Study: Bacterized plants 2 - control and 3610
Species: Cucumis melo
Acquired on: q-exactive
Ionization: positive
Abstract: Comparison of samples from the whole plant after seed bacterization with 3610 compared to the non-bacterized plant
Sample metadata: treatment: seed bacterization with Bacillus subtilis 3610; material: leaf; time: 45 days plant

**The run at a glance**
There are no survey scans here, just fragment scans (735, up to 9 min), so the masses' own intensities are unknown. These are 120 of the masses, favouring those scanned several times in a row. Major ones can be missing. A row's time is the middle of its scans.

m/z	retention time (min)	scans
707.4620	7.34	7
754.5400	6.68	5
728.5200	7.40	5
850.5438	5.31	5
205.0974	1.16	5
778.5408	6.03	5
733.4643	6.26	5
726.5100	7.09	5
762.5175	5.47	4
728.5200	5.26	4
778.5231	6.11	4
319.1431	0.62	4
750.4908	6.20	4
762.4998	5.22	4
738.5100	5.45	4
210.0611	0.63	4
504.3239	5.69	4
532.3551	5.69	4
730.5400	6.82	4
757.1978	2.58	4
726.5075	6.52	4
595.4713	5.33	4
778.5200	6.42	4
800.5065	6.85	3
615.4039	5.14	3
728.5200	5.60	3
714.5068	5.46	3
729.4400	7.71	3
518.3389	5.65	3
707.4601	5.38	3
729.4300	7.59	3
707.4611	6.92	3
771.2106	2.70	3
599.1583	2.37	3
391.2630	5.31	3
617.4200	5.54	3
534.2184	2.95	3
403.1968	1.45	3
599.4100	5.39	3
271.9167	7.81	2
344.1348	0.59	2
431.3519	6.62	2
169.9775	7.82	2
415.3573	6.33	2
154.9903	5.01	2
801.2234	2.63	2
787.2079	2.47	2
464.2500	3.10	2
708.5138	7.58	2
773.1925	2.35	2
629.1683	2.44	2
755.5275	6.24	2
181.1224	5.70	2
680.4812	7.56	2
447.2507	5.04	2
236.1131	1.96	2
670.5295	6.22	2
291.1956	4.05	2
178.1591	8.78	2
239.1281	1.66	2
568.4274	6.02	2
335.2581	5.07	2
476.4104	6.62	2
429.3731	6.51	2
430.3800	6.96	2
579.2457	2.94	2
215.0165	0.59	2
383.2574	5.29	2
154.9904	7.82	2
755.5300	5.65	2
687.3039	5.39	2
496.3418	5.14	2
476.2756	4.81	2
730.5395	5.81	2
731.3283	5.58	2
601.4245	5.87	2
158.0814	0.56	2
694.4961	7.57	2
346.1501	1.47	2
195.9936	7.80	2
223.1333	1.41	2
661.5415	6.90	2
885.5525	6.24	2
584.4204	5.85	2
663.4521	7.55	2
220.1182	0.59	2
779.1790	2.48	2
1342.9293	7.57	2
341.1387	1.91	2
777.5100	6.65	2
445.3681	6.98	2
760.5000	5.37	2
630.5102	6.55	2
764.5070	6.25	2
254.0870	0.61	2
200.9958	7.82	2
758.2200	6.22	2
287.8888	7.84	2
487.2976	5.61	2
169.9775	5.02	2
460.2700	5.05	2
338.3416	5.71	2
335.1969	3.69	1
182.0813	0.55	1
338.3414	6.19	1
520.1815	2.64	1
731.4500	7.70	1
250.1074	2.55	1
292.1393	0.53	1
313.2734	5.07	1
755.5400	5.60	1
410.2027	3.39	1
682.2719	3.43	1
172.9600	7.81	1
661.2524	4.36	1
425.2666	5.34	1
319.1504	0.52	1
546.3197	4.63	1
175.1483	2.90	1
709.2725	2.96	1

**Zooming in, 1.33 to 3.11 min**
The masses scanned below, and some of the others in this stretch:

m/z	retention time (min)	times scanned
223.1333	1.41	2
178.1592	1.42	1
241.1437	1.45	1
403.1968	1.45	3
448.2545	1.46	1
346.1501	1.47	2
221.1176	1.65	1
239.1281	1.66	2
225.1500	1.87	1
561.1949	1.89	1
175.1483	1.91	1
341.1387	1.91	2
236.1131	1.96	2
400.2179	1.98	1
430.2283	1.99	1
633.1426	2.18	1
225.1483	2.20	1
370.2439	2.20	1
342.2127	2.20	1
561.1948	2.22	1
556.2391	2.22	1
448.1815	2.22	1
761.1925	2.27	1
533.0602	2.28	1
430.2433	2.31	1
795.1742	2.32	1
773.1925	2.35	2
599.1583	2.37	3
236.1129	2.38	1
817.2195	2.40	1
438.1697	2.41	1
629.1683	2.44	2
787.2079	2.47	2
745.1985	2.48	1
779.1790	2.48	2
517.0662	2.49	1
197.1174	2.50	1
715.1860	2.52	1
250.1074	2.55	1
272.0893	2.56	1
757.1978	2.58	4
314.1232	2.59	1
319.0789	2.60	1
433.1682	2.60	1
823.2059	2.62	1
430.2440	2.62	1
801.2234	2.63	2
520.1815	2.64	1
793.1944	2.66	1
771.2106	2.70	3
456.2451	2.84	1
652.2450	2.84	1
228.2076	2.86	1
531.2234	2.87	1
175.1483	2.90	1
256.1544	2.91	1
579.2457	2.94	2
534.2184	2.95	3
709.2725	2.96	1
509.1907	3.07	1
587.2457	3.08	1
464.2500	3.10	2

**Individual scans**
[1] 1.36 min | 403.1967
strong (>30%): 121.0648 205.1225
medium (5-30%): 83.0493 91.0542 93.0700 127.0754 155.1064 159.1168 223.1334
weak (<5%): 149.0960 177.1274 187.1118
Neutral losses: C6H12O6 to 223.1334. Fragment formulas: 205.1225 C13H17O2+, 121.0648 C8H9O+. Likely formula C19H30O9 ([M+H]+, ion C19H31O9+). (p = 0.84)

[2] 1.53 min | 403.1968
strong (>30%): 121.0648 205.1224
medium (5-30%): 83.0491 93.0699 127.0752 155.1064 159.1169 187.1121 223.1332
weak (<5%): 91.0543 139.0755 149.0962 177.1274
Neutral losses: C6H12O6 to 223.1332. Assigned product ions: 205.1224 C13H17O2+, 121.0648 C8H9O+. Likely formula C19H30O9 ([M+H]+, ion C19H31O9+). (p = 0.84)

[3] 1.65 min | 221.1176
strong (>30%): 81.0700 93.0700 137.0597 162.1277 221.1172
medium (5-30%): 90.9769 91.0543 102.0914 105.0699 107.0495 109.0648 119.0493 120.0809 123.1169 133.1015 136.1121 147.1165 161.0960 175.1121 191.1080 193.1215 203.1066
Neutral losses: H2O to 203.1066, CO to 193.1215, CH2O2 to 175.1121, C2H2O3 to 147.1165. Low-mass fragments fit 147.1165 C11H15+, 133.1015 C10H13+, 93.0700 C7H9+, 91.0543 C7H7+, 81.0700 C6H9+.

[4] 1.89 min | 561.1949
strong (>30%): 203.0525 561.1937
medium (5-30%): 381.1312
Neutral losses: C6H12O6 to 381.1312. Assigned ions: 381.1312 C20H22NaO6+, 203.0525 C6H12NaO6+. Tentatively Tanegoside (Not validated), COc1cc(C2OCC(C(OC3OC(CO)C(O)C(O)C3O)c3ccc(O)c(OC)c3)C2CO)ccc1O or a related isomer (C26H34O12, [M+Na]+). (p = 0.54).
Ranked candidates for C26H34O12 [M+Na]+:
Tanegoside (Not validated), COc1cc(C2OCC(C(OC3OC(CO)C(O)C(O)C3O)c3ccc(O)c(OC)c3)C2CO)ccc1O, p=0.16
none of these, p=0.84

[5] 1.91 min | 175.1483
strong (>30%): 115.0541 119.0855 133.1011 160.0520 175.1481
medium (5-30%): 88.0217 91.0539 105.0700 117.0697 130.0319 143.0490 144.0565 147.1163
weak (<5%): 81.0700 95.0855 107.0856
Neutral losses: C2H4 to 147.1163, C3H6 to 133.1011, C4H8 to 119.0855. Assigned product ions: 147.1163 C11H15+, 133.1011 C10H13+, 119.0855 C9H11+, 117.0697 C9H9+, 105.0700 C8H9+, 91.0539 C7H7+. Ion formula C13H19+; adduct and structure open.

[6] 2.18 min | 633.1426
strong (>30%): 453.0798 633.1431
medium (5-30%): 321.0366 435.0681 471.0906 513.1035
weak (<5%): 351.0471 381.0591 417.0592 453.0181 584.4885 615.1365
Neutral losses: C6H10O5 to 471.0906, C6H12O6 to 453.0798. Fragments: 513.1035 C25H21O12+, 453.0798 C21H18NaO10+. Tentatively Lutonarin, O=c1cc(-c2ccc(O)c(O)c2)oc2cc(OC3OC(CO)C(O)C(O)C3O)c(C3OC(CO)C(O)C(O)C3O)c(O)c12 or a related isomer (C27H30O16, [M+Na]+). (p = 0.53). Class: Flavonoids.
Ranked candidates for C27H30O16 [M+Na]+:
Lutonarin, O=c1cc(-c2ccc(O)c(O)c2)oc2cc(OC3OC(CO)C(O)C(O)C3O)c(C3OC(CO)C(O)C(O)C3O)c(O)c12, p=0.20
Meloside L, O=c1cc(-c2ccc(O)c(O)c2)oc2cc(O)c(C3OC(CO)C(O)C(O)C3OC3OC(CO)C(O)C(O)C3O)c(O)c12, p=0.06
2''-O-Galactopyranosylorientin, O=c1cc(-c2ccc(O)c(O)c2)oc2c(C3OC(CO)C(O)C(O)C3OC3OC(CO)C(O)C(O)C3O)c(O)cc(O)c12, p=0.04
none of these, p=0.70

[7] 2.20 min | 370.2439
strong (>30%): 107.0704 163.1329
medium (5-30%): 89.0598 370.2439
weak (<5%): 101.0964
Ranked ion formulas (unconfirmed): C16H36NO8+, score 0.83. Top candidate: [M+NH4]+ of C16H32O8. Under C16H36NO8+: assigned product ions: 163.1329 C8H19O3+, 107.0704 C4H11O3+.

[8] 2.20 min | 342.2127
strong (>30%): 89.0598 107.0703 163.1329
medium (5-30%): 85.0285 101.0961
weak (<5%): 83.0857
[M+NH4]+ of C14H28O8; probably CCCCOCCOCCOC1OC(CO)C(O)C(O)C1O or a near isomer. (p = 0.74)

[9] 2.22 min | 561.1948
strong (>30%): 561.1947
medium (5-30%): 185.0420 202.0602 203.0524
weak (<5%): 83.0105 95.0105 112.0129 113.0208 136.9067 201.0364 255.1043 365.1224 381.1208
Fragments: 203.0524 C6H12NaO6+, 185.0420 C6H10NaO5+. Tentatively COc1cc(C(OC2OC(CO)C(O)C(O)C2O)C(CO)Oc2ccc(C=CCO)cc2OC)ccc1O or a related isomer (C26H34O12, [M+Na]+). (p = 0.53). Class: Organooxygen compounds.
Ranked candidates for C26H34O12 [M+Na]+:
COc1cc(C(OC2OC(CO)C(O)C(O)C2O)C(CO)Oc2ccc(C=CCO)cc2OC)ccc1O, p=0.23
COc1ccc(C(OC2OC(CO)C(O)C(O)C2O)C(CO)Oc2ccc(C=CCO)cc2OC)cc1O, p=0.10
Citrusin A, COc1cc(C=CCO)ccc1OC(CO)C(O)c1ccc(OC2OC(CO)C(O)C(O)C2O)c(OC)c1, p=0.06
COc1cc(C(O)C(COC2OC(CO)C(O)C(O)C2O)Oc2ccc(C=CCO)cc2OC)ccc1O, p=0.05
none of these, p=0.56

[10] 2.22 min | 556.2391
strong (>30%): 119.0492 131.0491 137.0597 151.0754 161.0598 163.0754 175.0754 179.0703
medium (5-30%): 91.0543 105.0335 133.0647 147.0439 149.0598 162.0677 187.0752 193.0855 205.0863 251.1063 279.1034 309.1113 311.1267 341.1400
Appears at about the same time as scan 9, and together they fit one molecule, C26H34O12, as [M+Na]+ there and [M+NH4]+ here. Peaks explained: 175.0754 C11H11O2+, 163.0754 C10H11O2+, 161.0598 C10H9O2+, 137.0597 C8H9O2+, 131.0491 C9H7O+, 119.0492 C8H7O+. Tentatively COc1cc(C(OC2OC(CO)C(O)C(O)C2O)C(CO)Oc2ccc(C=CCO)cc2OC)ccc1O or a related isomer (C26H34O12, [M+NH4]+). (p = 0.53)

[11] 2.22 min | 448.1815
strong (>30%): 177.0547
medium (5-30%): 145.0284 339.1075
Peaks explained: 339.1075 C16H19O8+, 177.0547 C10H9O3+, 145.0284 C9H5O2+. Tentatively Regaloside F, COc1cc(C=CC(=O)OCC(O)COC2OC(CO)C(O)C(O)C2O)ccc1O or a related isomer (C19H26O11, [M+NH4]+). (p = 0.52).
Ranked candidates for C19H26O11 [M+NH4]+:
Regaloside F, COc1cc(C=CC(=O)OCC(O)COC2OC(CO)C(O)C(O)C2O)ccc1O, p=0.07
COc1cc(C=CC(=O)OCC2OC(OCC(O)CO)C(O)C(O)C2O)ccc1O (in silico), p=0.03
none of these, p=0.90

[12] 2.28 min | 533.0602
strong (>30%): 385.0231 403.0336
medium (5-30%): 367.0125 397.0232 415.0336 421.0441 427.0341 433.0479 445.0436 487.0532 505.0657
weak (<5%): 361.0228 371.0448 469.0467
Ranked ion formulas (unconfirmed): C14H22NaO20+, score 0.19.

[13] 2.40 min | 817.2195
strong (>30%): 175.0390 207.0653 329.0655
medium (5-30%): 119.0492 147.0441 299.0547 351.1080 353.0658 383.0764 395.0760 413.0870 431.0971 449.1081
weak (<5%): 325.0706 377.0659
Peaks explained: 207.0653 C11H11O4+, 175.0390 C10H7O3+. Tentatively 7-O-(6-sinapoylglucosyl)isoorientin, COc1cc(C=CC(=O)OCC2OC(Oc3cc4oc(-c5ccc(O)c(O)c5)cc(=O)c4c(O)c3C3OC(CO)C(O)C(O)C3O)C(O)C(O)C2O)cc(OC)c1O or a related isomer (C38H40O20, [M+H]+). (p = 0.53).
Ranked candidates for C38H40O20 [M+H]+:
7-O-(6-sinapoylglucosyl)isoorientin, COc1cc(C=CC(=O)OCC2OC(Oc3cc4oc(-c5ccc(O)c(O)c5)cc(=O)c4c(O)c3C3OC(CO)C(O)C(O)C3O)C(O)C(O)C2O)cc(OC)c1O, p=0.27
none of these, p=0.73

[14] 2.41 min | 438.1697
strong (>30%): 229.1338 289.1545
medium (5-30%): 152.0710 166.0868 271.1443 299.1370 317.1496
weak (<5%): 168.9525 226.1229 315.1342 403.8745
Ranked ion formulas (unconfirmed): C20H28N3O6S+, score 0.74. Top candidate: [M+H]+ of C20H27N3O6S. Under C20H28N3O6S+: assigned ions: 289.1545 C16H21N2O3+, 229.1338 C14H17N2O+.

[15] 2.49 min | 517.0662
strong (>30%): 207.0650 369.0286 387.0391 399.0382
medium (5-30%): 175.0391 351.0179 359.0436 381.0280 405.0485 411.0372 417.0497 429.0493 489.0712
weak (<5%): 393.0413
Ranked ion formulas (unconfirmed): C21H17N4O10S+, score 0.10.

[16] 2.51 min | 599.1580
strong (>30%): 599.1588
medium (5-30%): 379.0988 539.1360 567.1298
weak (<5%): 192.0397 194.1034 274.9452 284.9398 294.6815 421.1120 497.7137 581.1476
Neutral losses: CH4O to 567.1298, C2H4O2 to 539.1360. Fragment formulas: 567.1298 C23H28NaO15+, 539.1360 C22H28NaO14+, 379.0988 C16H20NaO9+. Likely formula C24H32O16 ([M+Na]+, ion C24H32NaO16+). (p = 0.86)

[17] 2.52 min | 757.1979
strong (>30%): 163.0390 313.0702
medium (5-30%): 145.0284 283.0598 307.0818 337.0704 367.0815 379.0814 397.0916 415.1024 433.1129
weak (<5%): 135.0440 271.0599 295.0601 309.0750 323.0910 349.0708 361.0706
Assigned product ions: 313.0702 C17H13O6+, 163.0390 C9H7O3+. Tentatively O=C(C=Cc1ccc(O)c(O)c1)OCC1OC(OC2C(c3c(O)cc4oc(-c5ccc(O)cc5)cc(=O)c4c3O)OC(CO)C(O)C2O)C(O)C(O)C1O or a related isomer (C36H36O18, [M+H]+). (p = 0.53).
Ranked candidates for C36H36O18 [M+H]+:
O=C(C=Cc1ccc(O)c(O)c1)OCC1OC(OC2C(c3c(O)cc4oc(-c5ccc(O)cc5)cc(=O)c4c3O)OC(CO)C(O)C2O)C(O)C(O)C1O, p=0.23
Isovitexin 7-O-(6'''-caffeoyl)-glucopyranoside, O=C(C=Cc1ccc(O)c(O)c1)OCC1OC(Oc2cc3oc(-c4ccc(O)cc4)cc(=O)c3c(O)c2C2OC(CO)C(O)C(O)C2O)C(O)C(O)C1O, p=0.08
none of these, p=0.69

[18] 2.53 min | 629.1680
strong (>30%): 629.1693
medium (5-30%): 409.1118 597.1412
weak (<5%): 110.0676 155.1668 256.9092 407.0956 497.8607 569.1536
Neutral losses: CH4O to 597.1412. Best ion formula, uncertain: C25H34NaO17+. A better scan would help confirm this. (p = 0.79)

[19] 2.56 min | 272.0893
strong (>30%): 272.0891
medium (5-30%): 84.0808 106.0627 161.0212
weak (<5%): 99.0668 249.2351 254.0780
Fragments: 161.0212 C7H6NaO3+, 106.0627 C5H9NNa+, 84.0808 C5H10N+. Likely formula C13H15NO4 ([M+Na]+, ion C13H15NNaO4+). (p = 0.78).
Ranked candidates for C13H15NO4 [M+Na]+:
1-(3-hydroxybenzoyl)piperidine-2-carboxylic acid, O=C(O)C1CCCCN1C(=O)c1cccc(O)c1, p=0.17
none of these, p=0.83

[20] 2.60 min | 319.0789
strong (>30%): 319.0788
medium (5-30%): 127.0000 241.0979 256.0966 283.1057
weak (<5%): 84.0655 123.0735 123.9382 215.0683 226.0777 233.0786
Neutral losses: C3H2O3 to 233.0786. Ion formula C14H16NaO7+; adduct and structure open. This ion alone may not settle the call.

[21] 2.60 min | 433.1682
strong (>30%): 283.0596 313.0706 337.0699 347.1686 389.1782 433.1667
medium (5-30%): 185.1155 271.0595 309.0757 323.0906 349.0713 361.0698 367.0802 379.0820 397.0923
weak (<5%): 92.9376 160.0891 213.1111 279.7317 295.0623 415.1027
Neutral losses: CO2 to 389.1782, C3H2O3 to 347.1686. Fragments: 389.1782 C16H30NaO9+, 185.1155 C8H18NaO3+. Best ion formula, uncertain: C17H30NaO11+.

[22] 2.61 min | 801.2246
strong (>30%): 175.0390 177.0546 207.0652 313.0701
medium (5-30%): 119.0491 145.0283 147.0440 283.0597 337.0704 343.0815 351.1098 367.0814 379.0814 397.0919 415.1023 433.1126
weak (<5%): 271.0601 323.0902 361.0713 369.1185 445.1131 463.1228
Tentatively 6'''-O-Sinapoylsaponarin, COc1cc(C=CC(=O)OCC2OC(Oc3cc4oc(-c5ccc(O)cc5)cc(=O)c4c(O)c3C3OC(CO)C(O)C(O)C3O)C(O)C(O)C2O)cc(OC)c1O or a related isomer (C38H40O19, [M+H]+). (p = 0.52).
Ranked candidates for C38H40O19 [M+H]+:
6'''-O-Sinapoylsaponarin, COc1cc(C=CC(=O)OCC2OC(Oc3cc4oc(-c5ccc(O)cc5)cc(=O)c4c(O)c3C3OC(CO)C(O)C(O)C3O)C(O)C(O)C2O)cc(OC)c1O, p=0.15
2''-O-(6-sinapoylglucosyl)isovitexin, COc1cc(C=CC(=O)OCC2OC(OC3C(c4c(O)cc5oc(-c6ccc(O)cc6)cc(=O)c5c4O)OC(CO)C(O)C3O)C(O)C(O)C2O)cc(OC)c1O, p=0.09
none of these, p=0.76

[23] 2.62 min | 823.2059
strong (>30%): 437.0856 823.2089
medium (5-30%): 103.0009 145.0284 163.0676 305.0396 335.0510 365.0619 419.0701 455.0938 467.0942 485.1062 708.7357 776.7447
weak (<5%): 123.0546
Elutes with scan 22, and together they fit one molecule, C38H40O19, as [M+H]+ there and [M+Na]+ here. Assigned ions: 467.0942 C22H20NaO10+, 455.0938 C21H20NaO10+. Tentatively 6'''-O-Sinapoylsaponarin, COc1cc(C=CC(=O)OCC2OC(Oc3cc4oc(-c5ccc(O)cc5)cc(=O)c4c(O)c3C3OC(CO)C(O)C(O)C3O)C(O)C(O)C2O)cc(OC)c1O or a related isomer (C38H40O19, [M+Na]+). (p = 0.52).
Ranked candidates for C38H40O19 [M+Na]+:
6'''-O-Sinapoylsaponarin, COc1cc(C=CC(=O)OCC2OC(Oc3cc4oc(-c5ccc(O)cc5)cc(=O)c4c(O)c3C3OC(CO)C(O)C(O)C3O)C(O)C(O)C2O)cc(OC)c1O, p=0.31
2''-O-(6-sinapoylglucosyl)isovitexin, COc1cc(C=CC(=O)OCC2OC(OC3C(c4c(O)cc5oc(-c6ccc(O)cc6)cc(=O)c5c4O)OC(CO)C(O)C3O)C(O)C(O)C2O)cc(OC)c1O, p=0.12
none of these, p=0.57

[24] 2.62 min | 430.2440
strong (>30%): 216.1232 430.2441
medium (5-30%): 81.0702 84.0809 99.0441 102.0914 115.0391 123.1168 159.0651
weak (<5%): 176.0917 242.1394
Assigned ions: 216.1232 C10H18NO4+, 159.0651 C7H11O4+, 123.1168 C9H15+, 115.0391 C5H7O3+, 102.0914 C5H12NO+, 81.0702 C6H9+. Likely COC(=O)CCC(=O)OCCN1C(C)(C)CC(OC(=O)CCC(=O)OC)CC1(C)C (C21H35NO8, [M+H]+). (p = 0.78). Class: Carboxylic acids and derivatives.
Ranked candidates for C21H35NO8 [M+H]+:
COC(=O)CCC(=O)OCCN1C(C)(C)CC(OC(=O)CCC(=O)OC)CC1(C)C, p=0.78
none of these, p=0.22

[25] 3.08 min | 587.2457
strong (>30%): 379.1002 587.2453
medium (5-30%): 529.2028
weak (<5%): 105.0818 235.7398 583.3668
Fragments: 529.2028 C26H34NaO10+, 379.1002 C16H20NaO9+. Best ion formula, uncertain: C29H40NaO11+. (p = 0.67)

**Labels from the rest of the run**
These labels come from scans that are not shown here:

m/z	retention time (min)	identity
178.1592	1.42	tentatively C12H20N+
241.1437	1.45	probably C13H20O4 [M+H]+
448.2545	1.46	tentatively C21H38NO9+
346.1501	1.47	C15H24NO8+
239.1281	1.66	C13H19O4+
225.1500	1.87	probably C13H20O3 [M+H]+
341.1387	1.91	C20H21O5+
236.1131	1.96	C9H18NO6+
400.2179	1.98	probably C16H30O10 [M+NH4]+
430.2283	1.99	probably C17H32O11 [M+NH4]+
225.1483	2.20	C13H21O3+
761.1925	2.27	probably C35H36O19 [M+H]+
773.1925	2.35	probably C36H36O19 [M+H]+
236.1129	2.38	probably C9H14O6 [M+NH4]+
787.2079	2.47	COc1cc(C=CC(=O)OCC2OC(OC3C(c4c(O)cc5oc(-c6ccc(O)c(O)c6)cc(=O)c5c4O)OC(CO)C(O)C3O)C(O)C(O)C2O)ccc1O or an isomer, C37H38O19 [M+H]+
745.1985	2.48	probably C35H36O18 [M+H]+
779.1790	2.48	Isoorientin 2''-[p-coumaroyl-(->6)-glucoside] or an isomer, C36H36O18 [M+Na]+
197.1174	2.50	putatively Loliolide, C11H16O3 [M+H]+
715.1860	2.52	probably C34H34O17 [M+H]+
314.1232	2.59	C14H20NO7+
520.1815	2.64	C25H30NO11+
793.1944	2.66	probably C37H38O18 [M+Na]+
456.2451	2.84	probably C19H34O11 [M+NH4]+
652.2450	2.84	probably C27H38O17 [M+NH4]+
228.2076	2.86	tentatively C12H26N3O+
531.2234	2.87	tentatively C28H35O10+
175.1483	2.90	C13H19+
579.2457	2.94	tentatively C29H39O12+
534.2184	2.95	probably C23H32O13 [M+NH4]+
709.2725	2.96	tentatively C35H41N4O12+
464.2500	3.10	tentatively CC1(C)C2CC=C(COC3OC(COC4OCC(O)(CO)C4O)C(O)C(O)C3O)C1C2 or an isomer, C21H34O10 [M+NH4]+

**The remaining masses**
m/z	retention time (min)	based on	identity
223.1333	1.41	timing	probably [M+H-H2O]+ of the molecule that gives 241.1437 (C13H20O4)
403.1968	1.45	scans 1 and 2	probably C19H30O9 [M+H]+
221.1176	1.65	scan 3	no label
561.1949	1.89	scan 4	tentatively Tanegoside (Not validated) or an isomer, C26H34O12 [M+Na]+
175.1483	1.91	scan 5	probably C13H19+
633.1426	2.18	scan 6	tentatively Lutonarin or an isomer, C27H30O16 [M+Na]+
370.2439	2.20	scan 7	no label
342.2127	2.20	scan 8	likely CCCCOCCOCCOC1OC(CO)C(O)C(O)C1O or an isomer, C14H28O8 [M+NH4]+, usually a lab contaminant
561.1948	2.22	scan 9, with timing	probably [M+Na]+ of the molecule that gives 556.2391 (C26H34O12)
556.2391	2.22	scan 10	tentatively COc1cc(C(OC2OC(CO)C(O)C(O)C2O)C(CO)Oc2ccc(C=CCO)cc2OC)ccc1O or an isomer, C26H34O12 [M+NH4]+
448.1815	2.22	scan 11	tentatively Regaloside F or an isomer, C19H26O11 [M+NH4]+
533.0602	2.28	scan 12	no label
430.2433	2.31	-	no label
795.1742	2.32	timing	probably [M+Na]+ of the molecule that gives 773.1925 (C36H36O19)
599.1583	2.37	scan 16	probably C24H32O16 [M+Na]+
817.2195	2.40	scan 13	tentatively 7-O-(6-sinapoylglucosyl)isoorientin or an isomer, C38H40O20 [M+H]+
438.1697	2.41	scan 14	no label
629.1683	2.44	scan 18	tentatively C25H34NaO17+
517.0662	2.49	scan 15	no label
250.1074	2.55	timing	probably [M+H]+ of the molecule that gives 272.0893 (C13H15NO4)
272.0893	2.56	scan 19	probably C13H15NO4 [M+Na]+
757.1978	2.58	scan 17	tentatively O=C(C=Cc1ccc(O)c(O)c1)OCC1OC(OC2C(c3c(O)cc4oc(-c5ccc(O)cc5)cc(=O)c4c3O)OC(CO)C(O)C2O)C(O)C(O)C1O or an isomer, C36H36O18 [M+H]+
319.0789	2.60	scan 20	probably C14H16NaO7+
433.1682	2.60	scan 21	tentatively C17H30NaO11+
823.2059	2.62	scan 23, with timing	probably [M+Na]+ of the molecule that gives 801.2234 (tentatively 6'''-O-Sinapoylsaponarin or an isomer)
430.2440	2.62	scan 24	likely COC(=O)CCC(=O)OCCN1C(C)(C)CC(OC(=O)CCC(=O)OC)CC1(C)C, C21H35NO8 [M+H]+, usually a lab contaminant
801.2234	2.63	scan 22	tentatively 6'''-O-Sinapoylsaponarin or an isomer, C38H40O19 [M+H]+
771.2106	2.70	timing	probably [M+H]+ of the molecule that gives 793.1944 (C37H38O18)
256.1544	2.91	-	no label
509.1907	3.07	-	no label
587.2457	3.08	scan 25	tentatively C29H40NaO11+

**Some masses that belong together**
- At 1.45 min, 2 masses probably come from one molecule, C13H20O4: 241.1437 [M+H]+ and 223.1333 [M+H-H2O]+.
- At 2.22 min, 2 masses probably come from one molecule, tentatively COc1cc(C(OC2OC(CO)C(O)C(O)C2O)C(CO)Oc2ccc(C=CCO)cc2OC)ccc1O or an isomer (C26H34O12): 556.2391 [M+NH4]+ and 561.1948 [M+Na]+.
- At 2.35 min, 2 masses probably come from one molecule, C36H36O19: 773.1925 [M+H]+ and 795.1742 [M+Na]+.
- At 2.56 min, 2 masses probably come from one molecule, C13H15NO4: 272.0893 [M+Na]+ and 250.1074 [M+H]+.
- At 2.63 min, 2 masses probably come from one molecule, tentatively 6'''-O-Sinapoylsaponarin or an isomer (C38H40O19): 801.2234 [M+H]+ and 823.2059 [M+Na]+.
- At 2.66 min, 2 masses probably come from one molecule, C37H38O18: 793.1944 [M+Na]+ and 771.2106 [M+H]+.